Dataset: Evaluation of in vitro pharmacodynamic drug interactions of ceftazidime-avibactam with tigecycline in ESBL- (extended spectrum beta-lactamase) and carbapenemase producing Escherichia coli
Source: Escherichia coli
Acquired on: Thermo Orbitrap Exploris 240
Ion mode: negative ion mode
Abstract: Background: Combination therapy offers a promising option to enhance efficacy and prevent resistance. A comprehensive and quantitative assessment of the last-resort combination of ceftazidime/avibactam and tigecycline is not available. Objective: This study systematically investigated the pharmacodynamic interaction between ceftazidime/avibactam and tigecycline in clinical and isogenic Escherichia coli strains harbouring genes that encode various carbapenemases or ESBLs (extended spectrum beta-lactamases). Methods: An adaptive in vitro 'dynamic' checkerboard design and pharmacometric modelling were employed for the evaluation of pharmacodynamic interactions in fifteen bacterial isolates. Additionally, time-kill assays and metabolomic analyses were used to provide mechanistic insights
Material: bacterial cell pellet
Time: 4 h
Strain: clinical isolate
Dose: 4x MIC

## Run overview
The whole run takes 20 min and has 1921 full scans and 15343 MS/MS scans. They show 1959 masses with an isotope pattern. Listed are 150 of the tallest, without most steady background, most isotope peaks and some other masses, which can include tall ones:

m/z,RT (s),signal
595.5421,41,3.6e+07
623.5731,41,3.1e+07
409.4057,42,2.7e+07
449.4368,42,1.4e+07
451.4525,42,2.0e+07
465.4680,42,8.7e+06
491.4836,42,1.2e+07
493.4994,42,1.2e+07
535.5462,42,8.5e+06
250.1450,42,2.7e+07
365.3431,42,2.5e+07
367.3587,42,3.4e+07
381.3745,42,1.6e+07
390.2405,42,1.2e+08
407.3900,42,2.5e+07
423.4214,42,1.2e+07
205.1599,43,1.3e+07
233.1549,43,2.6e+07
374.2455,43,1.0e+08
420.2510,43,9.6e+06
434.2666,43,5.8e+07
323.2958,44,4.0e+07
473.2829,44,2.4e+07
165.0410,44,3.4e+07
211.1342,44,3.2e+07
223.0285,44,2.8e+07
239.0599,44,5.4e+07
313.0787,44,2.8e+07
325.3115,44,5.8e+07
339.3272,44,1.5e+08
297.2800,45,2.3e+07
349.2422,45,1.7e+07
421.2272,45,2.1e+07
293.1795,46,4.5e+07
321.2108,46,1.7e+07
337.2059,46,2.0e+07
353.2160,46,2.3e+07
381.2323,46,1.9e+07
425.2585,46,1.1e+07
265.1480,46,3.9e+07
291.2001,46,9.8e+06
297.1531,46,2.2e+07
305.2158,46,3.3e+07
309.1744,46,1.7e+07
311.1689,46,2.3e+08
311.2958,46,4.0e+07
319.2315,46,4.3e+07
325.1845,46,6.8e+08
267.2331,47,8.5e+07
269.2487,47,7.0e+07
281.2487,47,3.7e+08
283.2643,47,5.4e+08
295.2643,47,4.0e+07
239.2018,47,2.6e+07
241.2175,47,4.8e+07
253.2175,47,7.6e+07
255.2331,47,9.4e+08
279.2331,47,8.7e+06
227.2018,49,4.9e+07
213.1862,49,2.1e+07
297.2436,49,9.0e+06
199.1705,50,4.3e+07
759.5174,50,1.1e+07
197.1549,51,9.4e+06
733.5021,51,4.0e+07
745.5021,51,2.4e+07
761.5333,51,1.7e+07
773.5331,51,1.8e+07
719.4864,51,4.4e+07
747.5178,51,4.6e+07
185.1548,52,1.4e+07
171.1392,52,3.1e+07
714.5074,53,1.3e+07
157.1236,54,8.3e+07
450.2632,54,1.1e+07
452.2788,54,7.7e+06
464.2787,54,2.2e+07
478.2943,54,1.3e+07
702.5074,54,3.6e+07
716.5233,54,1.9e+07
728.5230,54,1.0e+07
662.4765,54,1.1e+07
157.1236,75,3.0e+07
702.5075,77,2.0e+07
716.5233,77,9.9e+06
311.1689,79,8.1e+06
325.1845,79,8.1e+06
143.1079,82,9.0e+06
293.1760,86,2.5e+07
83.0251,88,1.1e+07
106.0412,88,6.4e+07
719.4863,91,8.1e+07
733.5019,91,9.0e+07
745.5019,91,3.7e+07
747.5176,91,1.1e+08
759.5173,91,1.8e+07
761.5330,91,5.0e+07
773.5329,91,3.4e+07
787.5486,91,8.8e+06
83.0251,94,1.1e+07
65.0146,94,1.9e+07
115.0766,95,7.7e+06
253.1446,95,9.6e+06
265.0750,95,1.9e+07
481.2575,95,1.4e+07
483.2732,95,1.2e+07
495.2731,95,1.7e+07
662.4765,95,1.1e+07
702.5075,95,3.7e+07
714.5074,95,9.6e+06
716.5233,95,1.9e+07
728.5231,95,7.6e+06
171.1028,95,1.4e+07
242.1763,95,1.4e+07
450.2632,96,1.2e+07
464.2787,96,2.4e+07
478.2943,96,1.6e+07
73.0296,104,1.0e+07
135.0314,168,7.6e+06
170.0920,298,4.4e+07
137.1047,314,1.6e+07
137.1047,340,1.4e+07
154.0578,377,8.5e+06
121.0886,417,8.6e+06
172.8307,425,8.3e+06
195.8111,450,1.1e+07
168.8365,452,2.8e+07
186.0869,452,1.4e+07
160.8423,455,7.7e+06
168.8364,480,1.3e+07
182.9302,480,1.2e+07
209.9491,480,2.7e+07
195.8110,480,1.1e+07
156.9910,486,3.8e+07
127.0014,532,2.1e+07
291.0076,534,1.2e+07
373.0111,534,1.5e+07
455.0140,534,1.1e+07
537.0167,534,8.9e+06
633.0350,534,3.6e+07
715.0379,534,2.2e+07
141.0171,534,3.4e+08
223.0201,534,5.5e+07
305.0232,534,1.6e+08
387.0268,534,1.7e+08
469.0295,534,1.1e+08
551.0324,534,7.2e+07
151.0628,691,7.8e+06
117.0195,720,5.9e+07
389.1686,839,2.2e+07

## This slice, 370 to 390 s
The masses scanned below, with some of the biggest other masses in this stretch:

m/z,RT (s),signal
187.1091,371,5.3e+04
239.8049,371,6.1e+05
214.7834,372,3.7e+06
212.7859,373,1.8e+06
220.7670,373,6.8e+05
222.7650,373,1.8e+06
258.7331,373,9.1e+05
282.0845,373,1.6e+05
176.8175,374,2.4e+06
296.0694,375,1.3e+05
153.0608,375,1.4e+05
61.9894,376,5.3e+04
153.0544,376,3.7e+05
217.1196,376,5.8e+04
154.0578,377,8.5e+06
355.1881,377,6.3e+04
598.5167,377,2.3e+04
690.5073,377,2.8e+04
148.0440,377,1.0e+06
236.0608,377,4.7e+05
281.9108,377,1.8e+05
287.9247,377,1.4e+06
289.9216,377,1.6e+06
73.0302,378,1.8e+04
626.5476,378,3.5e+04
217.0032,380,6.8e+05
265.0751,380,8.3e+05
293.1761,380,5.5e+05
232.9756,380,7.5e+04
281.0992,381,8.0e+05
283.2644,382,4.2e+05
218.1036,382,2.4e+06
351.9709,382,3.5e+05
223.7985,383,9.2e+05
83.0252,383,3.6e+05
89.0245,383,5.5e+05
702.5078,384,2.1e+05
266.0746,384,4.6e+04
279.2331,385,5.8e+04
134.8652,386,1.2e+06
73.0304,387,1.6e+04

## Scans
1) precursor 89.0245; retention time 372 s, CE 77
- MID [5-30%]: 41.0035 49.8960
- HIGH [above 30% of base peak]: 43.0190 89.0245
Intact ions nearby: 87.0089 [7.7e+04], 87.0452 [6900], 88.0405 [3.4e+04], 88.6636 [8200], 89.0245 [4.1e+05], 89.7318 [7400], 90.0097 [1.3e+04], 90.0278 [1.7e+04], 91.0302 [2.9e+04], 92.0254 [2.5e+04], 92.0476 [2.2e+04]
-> The ion is C3H5O3-.
Assigned peaks:
  m/z 41.0035 C2HO- (CH4O2 lost)
  m/z 43.0190 C2H3O- (CH2O2 lost)
  m/z 89.0245 C3H5O3- (precursor)

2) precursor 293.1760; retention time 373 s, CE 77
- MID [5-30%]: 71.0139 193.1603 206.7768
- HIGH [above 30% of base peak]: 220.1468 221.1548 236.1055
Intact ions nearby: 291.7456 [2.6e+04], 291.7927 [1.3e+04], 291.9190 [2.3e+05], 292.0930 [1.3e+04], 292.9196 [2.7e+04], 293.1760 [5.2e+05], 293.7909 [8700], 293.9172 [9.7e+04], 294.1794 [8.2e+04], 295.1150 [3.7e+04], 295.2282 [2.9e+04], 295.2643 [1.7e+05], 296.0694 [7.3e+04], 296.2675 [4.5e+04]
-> Formula only (level 4): ion C17H25O4-; adduct uncertain.
Assigned peaks:
  m/z 71.0139 C3H3O2-
  m/z 193.1603 C13H21O-
  m/z 220.1468 C14H20O2-•
  m/z 221.1548 C14H21O2- (C3H4O2 lost)
  m/z 236.1055 C13H16O4-•

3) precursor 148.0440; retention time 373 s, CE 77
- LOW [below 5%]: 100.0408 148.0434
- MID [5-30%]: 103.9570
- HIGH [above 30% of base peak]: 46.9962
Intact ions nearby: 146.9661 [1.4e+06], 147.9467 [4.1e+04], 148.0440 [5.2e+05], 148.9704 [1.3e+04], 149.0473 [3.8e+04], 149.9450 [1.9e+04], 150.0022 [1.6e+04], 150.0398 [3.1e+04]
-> Methionine, CSCCC(N)C(=O)O; C5H11NO2S, [M-H]-. No standard was run.
Assigned peaks:
  m/z 46.9962 CH3S-
  m/z 148.0434 C5H10NO2S- (precursor)
Chance of each structure for C5H11NO2S [M-H]-:
  Methionine, CSCCC(N)C(=O)O: 0.90
  other: 0.10

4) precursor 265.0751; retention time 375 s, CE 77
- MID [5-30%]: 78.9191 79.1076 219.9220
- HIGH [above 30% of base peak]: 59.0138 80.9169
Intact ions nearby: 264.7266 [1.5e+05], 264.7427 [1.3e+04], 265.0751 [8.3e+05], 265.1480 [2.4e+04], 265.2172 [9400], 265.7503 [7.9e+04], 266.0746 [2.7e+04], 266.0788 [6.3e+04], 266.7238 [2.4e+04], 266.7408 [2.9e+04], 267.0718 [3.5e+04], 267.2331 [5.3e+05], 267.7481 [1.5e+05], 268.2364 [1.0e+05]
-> Ion formula probably C10H17O6S-. A better scan would help confirm this.

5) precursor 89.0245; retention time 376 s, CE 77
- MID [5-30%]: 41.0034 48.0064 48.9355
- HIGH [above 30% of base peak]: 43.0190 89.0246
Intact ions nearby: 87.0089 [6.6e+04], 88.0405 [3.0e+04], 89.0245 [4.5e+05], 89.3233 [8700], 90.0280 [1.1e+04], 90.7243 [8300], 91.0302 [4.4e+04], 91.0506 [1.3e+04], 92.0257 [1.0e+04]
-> The ion is C3H5O3-.
Assigned peaks:
  m/z 41.0034 C2HO- (CH4O2 lost)
  m/z 43.0190 C2H3O- (CH2O2 lost)
  m/z 89.0246 C3H5O3- (precursor)

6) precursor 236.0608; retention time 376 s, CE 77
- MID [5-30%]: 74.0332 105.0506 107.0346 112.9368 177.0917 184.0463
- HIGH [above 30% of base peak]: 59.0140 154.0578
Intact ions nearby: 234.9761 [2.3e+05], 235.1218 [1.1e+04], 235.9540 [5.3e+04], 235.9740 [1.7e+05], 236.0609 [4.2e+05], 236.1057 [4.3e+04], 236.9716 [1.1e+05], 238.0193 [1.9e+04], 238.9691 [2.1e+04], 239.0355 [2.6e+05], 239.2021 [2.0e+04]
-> No confident formula. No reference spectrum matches.

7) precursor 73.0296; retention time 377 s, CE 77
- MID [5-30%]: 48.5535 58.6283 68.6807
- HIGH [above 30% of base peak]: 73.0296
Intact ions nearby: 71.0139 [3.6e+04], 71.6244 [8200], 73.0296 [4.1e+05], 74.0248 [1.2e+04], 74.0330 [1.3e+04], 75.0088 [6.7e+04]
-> The ion is C3H5O2-. A better scan would help confirm this.

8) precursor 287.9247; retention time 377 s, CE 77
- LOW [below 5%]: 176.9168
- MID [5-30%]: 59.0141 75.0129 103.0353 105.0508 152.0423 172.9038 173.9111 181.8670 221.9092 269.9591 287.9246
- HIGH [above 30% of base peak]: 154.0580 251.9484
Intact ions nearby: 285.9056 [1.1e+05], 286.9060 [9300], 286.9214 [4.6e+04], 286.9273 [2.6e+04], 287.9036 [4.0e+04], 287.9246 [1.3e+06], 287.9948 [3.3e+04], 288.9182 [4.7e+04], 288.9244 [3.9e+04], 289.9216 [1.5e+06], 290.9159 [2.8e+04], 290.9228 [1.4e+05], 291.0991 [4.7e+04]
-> Precursor loses HCl to 251.9484. No confident formula. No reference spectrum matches.

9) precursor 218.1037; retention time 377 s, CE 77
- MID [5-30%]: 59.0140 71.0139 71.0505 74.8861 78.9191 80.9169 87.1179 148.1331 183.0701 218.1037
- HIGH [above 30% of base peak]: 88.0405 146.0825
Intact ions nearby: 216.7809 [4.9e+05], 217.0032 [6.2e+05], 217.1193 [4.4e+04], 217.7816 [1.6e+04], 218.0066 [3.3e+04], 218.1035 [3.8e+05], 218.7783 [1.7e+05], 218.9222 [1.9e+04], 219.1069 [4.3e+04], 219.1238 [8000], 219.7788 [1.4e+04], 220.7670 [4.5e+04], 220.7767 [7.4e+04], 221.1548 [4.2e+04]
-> [M-H]-, C9H17NO5, CC(C)(CO)C(O)C(=O)NCCC(=O)O, pantothenic acid [level 2].
Assigned peaks:
  m/z 59.0140 C2H3O2- acetate or sugar cross-ring ion
  m/z 71.0139 C3H3O2-
  m/z 71.0505 C4H7O- (piece *C(C)(C)CO)
  m/z 88.0405 C3H6NO2-
  m/z 146.0825 C6H12NO3- (piece *NC(=O)C(O)C(C)(C)CO)
  m/z 218.1037 C9H16NO5- (precursor)

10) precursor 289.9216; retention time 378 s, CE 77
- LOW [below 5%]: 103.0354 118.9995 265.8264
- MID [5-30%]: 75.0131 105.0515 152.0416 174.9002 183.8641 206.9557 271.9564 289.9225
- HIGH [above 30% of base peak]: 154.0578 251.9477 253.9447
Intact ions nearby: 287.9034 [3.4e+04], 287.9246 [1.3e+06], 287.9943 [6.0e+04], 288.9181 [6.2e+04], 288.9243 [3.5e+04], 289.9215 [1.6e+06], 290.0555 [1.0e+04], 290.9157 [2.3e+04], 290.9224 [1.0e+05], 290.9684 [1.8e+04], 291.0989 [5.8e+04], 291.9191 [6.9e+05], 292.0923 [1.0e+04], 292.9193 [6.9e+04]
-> Reads as inorganic or metal-containing ion.

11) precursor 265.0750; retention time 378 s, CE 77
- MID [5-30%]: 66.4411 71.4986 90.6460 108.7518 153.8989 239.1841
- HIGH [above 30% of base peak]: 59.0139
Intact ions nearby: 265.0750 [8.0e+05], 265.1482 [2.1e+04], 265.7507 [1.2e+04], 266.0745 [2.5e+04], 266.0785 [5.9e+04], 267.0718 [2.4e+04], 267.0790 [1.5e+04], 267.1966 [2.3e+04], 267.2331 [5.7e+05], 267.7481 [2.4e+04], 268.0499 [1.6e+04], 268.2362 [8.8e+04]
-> Ion formula probably C10H17O6S-. Some main peaks are unassigned, so the spectrum may be mixed.

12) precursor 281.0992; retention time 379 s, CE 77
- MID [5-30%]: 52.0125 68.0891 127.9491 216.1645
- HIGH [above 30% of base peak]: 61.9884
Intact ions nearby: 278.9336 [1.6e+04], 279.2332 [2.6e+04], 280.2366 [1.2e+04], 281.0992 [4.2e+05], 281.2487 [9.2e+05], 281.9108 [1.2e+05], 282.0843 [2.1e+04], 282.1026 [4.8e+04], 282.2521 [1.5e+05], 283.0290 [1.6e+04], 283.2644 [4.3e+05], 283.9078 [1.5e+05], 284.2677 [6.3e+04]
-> Elutes with scan 9, and together they fit one molecule, C9H17NO5, as [M-H]- there and [M+NO3]- here. That would make the ion C9H17N2O8-.

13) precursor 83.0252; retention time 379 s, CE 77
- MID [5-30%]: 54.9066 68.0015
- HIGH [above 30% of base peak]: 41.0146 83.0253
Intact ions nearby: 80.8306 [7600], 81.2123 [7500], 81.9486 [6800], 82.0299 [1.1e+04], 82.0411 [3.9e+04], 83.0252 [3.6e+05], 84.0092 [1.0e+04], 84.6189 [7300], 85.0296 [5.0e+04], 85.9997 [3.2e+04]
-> C3H3N2O-; most likely C3H4N2O as [M-H]-. No structure assigned.
Assigned peaks:
  m/z 68.0015 C2N2O-•
  m/z 83.0253 C3H3N2O- (precursor)
Chance of each structure for C3H4N2O [M-H]-:
  N-cyanoacetamide, CC(=O)NC#N: 0.29
  other: 0.71

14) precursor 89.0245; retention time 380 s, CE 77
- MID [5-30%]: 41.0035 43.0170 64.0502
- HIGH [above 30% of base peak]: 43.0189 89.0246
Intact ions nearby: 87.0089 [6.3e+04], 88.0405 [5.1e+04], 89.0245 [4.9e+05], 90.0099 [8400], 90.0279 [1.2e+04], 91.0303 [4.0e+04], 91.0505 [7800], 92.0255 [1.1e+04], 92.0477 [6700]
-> The ion is C3H5O3-.
Assigned peaks:
  m/z 41.0035 C2HO- (CH4O2 lost)
  m/z 43.0189 C2H3O- (CH2O2 lost)
  m/z 89.0246 C3H5O3- (precursor)

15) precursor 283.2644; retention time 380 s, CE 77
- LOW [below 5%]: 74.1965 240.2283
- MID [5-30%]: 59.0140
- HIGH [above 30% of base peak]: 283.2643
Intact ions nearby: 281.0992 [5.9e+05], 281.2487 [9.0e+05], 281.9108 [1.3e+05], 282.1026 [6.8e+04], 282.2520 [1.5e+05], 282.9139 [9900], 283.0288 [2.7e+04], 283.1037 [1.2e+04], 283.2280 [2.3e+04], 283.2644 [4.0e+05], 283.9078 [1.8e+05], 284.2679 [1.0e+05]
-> The ion is C18H35O2-. A better scan would help confirm this.

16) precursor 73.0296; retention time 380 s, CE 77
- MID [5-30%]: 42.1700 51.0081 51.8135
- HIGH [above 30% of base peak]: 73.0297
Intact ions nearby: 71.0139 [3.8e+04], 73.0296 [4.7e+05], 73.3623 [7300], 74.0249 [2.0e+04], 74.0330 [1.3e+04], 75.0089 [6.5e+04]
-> The ion is C3H5O2-. A better scan would help confirm this.

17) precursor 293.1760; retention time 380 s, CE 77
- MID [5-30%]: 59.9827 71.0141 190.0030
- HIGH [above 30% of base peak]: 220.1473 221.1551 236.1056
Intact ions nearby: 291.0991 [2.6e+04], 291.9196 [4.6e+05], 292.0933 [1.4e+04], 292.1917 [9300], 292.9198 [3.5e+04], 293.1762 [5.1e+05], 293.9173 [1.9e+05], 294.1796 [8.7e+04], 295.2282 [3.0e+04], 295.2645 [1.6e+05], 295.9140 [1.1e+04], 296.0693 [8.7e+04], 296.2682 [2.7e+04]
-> Level 4: C17H25O4-.
Assigned peaks:
  m/z 71.0141 C3H3O2-
  m/z 220.1473 C14H20O2-•
  m/z 221.1551 C14H21O2- (C3H4O2 lost)
  m/z 236.1056 C13H16O4-•

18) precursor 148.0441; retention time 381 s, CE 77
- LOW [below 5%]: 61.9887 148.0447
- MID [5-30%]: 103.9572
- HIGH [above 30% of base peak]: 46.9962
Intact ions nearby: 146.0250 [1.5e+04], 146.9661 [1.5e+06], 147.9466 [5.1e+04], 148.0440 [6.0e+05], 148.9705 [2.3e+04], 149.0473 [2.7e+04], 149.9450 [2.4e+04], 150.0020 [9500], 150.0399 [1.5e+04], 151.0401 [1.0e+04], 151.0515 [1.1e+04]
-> Methionine, CSCCC(N)C(=O)O; C5H11NO2S, [M-H]-. No standard was run.
Assigned peaks:
  m/z 46.9962 CH3S-
  m/z 148.0447 C5H10NO2S- (precursor)
Chance of each structure for C5H11NO2S [M-H]-:
  Methionine, CSCCC(N)C(=O)O: 0.90
  other: 0.10

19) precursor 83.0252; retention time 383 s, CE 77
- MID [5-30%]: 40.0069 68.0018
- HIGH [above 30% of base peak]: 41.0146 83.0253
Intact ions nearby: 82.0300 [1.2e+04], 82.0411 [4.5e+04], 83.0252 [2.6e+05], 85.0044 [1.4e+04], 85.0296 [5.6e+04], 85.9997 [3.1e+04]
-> C3H3N2O-; most likely C3H4N2O as [M-H]-. No structure assigned.
Assigned peaks:
  m/z 68.0018 C2N2O-•
  m/z 83.0253 C3H3N2O- (precursor)
Chance of each structure for C3H4N2O [M-H]-:
  N-cyanoacetamide, CC(=O)NC#N: 0.43
  other: 0.57

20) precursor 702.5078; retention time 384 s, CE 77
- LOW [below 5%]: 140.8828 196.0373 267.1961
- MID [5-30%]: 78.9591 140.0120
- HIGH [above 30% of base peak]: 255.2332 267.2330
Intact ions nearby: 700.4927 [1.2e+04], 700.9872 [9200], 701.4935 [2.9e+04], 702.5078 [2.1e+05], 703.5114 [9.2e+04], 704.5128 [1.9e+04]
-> Lipid: PE 16:0_17:1 (C38H74NO8P, [M-H]-). Double-bond positions are not determined.
Assigned peaks:
  m/z 78.9591 O3P-
  m/z 140.0120 C2H7NO4P-
  m/z 255.2332 C16H31O2-
  m/z 267.2330 C17H31O2-

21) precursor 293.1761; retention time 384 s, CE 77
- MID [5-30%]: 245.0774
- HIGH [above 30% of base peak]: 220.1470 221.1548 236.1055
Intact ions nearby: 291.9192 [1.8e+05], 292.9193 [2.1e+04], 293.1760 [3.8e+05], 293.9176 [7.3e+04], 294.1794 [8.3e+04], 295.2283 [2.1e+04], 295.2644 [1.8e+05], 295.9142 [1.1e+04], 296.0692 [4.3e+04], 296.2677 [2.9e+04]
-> C17H25O4-; most likely C17H26O4 as [M-H]-. No structure assigned.
Assigned peaks:
  m/z 220.1470 C14H20O2-•
  m/z 221.1548 C14H21O2- (C3H4O2 lost)
  m/z 236.1055 C13H16O4-•
Chance of each structure for C17H26O4 [M-H]-:
  CC(C)(C)C1=CC(O)(CCC(=O)O)C=C(C(C)(C)C)C1=O: 0.36
  CCOC(=O)C1=CC(O)(C(C)(C)C)C(=O)C(C(C)(C)C)=C1: 0.04
  (3,5-ditert-butyl-4-hydroxyphenyl) 3-hydroxypropanoate, CC(C)(C)c1cc(OC(=O)CCO)cc(C(C)(C)C)c1O: 0.04
  other: 0.56

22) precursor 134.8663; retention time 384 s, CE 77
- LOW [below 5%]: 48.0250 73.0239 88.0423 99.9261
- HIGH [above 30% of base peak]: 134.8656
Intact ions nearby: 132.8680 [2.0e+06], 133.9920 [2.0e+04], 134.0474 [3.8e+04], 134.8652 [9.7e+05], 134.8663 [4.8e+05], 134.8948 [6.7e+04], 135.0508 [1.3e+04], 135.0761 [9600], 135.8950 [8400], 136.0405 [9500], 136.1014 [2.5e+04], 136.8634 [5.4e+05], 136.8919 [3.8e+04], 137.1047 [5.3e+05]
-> Reads as inorganic or metal-containing ion. A better scan would help confirm this.

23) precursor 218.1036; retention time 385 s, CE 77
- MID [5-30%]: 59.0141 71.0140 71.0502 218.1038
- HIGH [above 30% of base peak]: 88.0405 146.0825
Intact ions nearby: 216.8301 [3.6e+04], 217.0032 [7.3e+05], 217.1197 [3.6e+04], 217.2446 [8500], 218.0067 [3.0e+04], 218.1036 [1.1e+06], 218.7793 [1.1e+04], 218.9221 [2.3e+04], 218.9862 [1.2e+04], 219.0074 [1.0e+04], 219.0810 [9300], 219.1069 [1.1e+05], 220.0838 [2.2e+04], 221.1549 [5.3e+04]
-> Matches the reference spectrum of pantothenic acid. Formula C9H17NO5, ion [M-H]-, structure CC(C)(CO)C(O)C(=O)NCCC(=O)O.
Assigned peaks:
  m/z 59.0141 C2H3O2- acetate or sugar cross-ring ion
  m/z 71.0140 C3H3O2-
  m/z 71.0502 C4H7O- (piece *C(C)(C)CO)
  m/z 88.0405 C3H6NO2-
  m/z 146.0825 C6H12NO3- (piece *NC(=O)C(O)C(C)(C)CO)
  m/z 218.1038 C9H16NO5- (precursor)

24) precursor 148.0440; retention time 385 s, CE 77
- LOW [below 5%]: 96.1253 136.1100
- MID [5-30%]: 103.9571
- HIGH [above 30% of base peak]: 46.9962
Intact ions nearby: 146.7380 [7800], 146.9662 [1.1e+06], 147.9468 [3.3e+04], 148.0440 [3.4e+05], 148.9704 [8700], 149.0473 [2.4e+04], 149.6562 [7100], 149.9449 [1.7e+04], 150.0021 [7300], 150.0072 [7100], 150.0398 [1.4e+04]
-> [M-H]- of C5H11NO2S; best candidate, uncertain: Methionine, CSCCC(N)C(=O)O.
Assigned peaks:
  m/z 46.9962 CH3S-
Chance of each structure for C5H11NO2S [M-H]-:
  Methionine, CSCCC(N)C(=O)O: 0.57
  other: 0.43

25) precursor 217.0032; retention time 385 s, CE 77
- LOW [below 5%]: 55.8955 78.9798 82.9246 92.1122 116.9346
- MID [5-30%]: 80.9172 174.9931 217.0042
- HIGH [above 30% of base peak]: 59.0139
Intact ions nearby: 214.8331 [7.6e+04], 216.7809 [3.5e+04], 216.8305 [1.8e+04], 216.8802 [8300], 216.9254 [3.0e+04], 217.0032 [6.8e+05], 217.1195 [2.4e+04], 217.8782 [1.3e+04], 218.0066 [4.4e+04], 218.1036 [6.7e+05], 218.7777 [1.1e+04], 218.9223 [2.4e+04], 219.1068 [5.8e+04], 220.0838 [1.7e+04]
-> Precursor loses C2H2O to 174.9931. Candidate ion formulas, none certain: C4H11O6P2-, score 0.49. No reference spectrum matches.

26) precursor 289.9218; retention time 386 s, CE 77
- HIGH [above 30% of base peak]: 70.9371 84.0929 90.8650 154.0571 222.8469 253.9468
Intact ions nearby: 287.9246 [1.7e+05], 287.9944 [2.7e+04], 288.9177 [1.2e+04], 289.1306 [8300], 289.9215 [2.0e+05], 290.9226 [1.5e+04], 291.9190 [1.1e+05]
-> Reads as inorganic or metal-containing ion.

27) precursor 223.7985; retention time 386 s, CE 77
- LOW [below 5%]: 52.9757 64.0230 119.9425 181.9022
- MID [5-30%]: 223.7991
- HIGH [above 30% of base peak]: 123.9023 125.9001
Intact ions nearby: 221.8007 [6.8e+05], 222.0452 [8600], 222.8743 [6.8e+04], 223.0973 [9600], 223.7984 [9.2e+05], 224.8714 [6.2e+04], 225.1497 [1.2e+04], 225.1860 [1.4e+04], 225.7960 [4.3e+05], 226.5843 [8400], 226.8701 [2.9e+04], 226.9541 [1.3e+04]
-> Reads as inorganic or metal-containing ion. A better scan would help confirm this.

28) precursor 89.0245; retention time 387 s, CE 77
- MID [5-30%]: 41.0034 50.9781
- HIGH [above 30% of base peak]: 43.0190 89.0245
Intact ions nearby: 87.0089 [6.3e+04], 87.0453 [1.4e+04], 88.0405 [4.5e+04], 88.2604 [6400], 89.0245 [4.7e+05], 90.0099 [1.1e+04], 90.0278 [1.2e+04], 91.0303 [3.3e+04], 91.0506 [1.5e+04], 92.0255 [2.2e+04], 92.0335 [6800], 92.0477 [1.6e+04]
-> The ion is C3H5O3-.
Assigned peaks:
  m/z 41.0034 C2HO- (CH4O2 lost)
  m/z 43.0190 C2H3O- (CH2O2 lost)
  m/z 89.0245 C3H5O3- (precursor)

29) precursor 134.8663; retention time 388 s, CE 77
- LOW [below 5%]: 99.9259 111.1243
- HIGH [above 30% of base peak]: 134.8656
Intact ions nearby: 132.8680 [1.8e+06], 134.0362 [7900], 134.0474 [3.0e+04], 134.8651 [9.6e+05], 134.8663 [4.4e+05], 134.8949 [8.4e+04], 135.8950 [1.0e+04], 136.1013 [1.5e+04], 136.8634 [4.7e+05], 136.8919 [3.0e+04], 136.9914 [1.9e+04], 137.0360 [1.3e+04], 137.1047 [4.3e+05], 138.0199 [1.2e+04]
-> Reads as inorganic or metal-containing ion. A better scan would help confirm this.

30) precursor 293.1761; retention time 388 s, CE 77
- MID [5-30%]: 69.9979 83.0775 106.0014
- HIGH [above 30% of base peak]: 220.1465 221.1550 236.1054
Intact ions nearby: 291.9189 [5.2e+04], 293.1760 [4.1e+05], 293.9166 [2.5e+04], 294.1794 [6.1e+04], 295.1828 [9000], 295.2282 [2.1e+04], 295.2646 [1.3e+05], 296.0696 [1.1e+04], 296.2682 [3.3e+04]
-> Candidate ion formulas, none certain: C17H25O4-, score 0.89. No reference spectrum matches.

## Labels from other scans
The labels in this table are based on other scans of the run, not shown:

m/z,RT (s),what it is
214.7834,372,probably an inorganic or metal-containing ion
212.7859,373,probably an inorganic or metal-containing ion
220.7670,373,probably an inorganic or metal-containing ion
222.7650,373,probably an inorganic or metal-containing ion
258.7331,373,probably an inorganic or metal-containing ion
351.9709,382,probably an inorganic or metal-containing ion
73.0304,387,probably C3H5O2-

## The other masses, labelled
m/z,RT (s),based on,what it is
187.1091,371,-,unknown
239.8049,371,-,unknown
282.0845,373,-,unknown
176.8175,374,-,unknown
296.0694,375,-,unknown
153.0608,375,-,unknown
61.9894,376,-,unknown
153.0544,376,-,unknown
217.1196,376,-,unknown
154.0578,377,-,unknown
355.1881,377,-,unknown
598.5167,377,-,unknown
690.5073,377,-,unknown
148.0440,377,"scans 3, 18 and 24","Methionine, C5H11NO2S [M-H]-"
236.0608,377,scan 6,unknown
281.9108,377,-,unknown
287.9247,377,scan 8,unknown
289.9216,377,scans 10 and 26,probably an inorganic or metal-containing ion
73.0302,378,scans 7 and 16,probably C3H5O2-
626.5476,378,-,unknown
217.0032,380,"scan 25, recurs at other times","unknown (perhaps background, or a peak's tail)"
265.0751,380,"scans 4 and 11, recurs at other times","tentatively C10H17O6S- (perhaps background, or a peak's tail)"
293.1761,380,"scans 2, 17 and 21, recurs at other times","probably C17H26O4 [M-H]- (perhaps background, or a peak's tail)"
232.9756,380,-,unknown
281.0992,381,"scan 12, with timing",probably [M+NO3]- of the molecule that gives 218.1036 (putatively pantothenic acid)
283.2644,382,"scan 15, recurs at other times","probably C18H35O2- (perhaps background, or a peak's tail)"
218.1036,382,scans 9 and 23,"putatively pantothenic acid, C9H17NO5 [M-H]-"
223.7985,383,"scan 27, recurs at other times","probably an inorganic or metal-containing ion (perhaps background, or a peak's tail)"
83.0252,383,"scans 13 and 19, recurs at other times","probably C3H4N2O [M-H]- (perhaps background, or a peak's tail)"
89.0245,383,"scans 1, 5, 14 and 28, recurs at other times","C3H5O3- (perhaps background, or a peak's tail)"
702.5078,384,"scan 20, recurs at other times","PE 16:0_17:1, C38H74NO8P [M-H]- (perhaps background, or a peak's tail)"
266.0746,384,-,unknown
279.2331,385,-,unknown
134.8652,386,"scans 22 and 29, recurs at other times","probably an inorganic or metal-containing ion (perhaps background, or a peak's tail)"

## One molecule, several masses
- At 382 s, 2 masses probably come from one molecule, putatively pantothenic acid (C9H17NO5): 218.1036 [M-H]- and 281.0992 [M+NO3]-.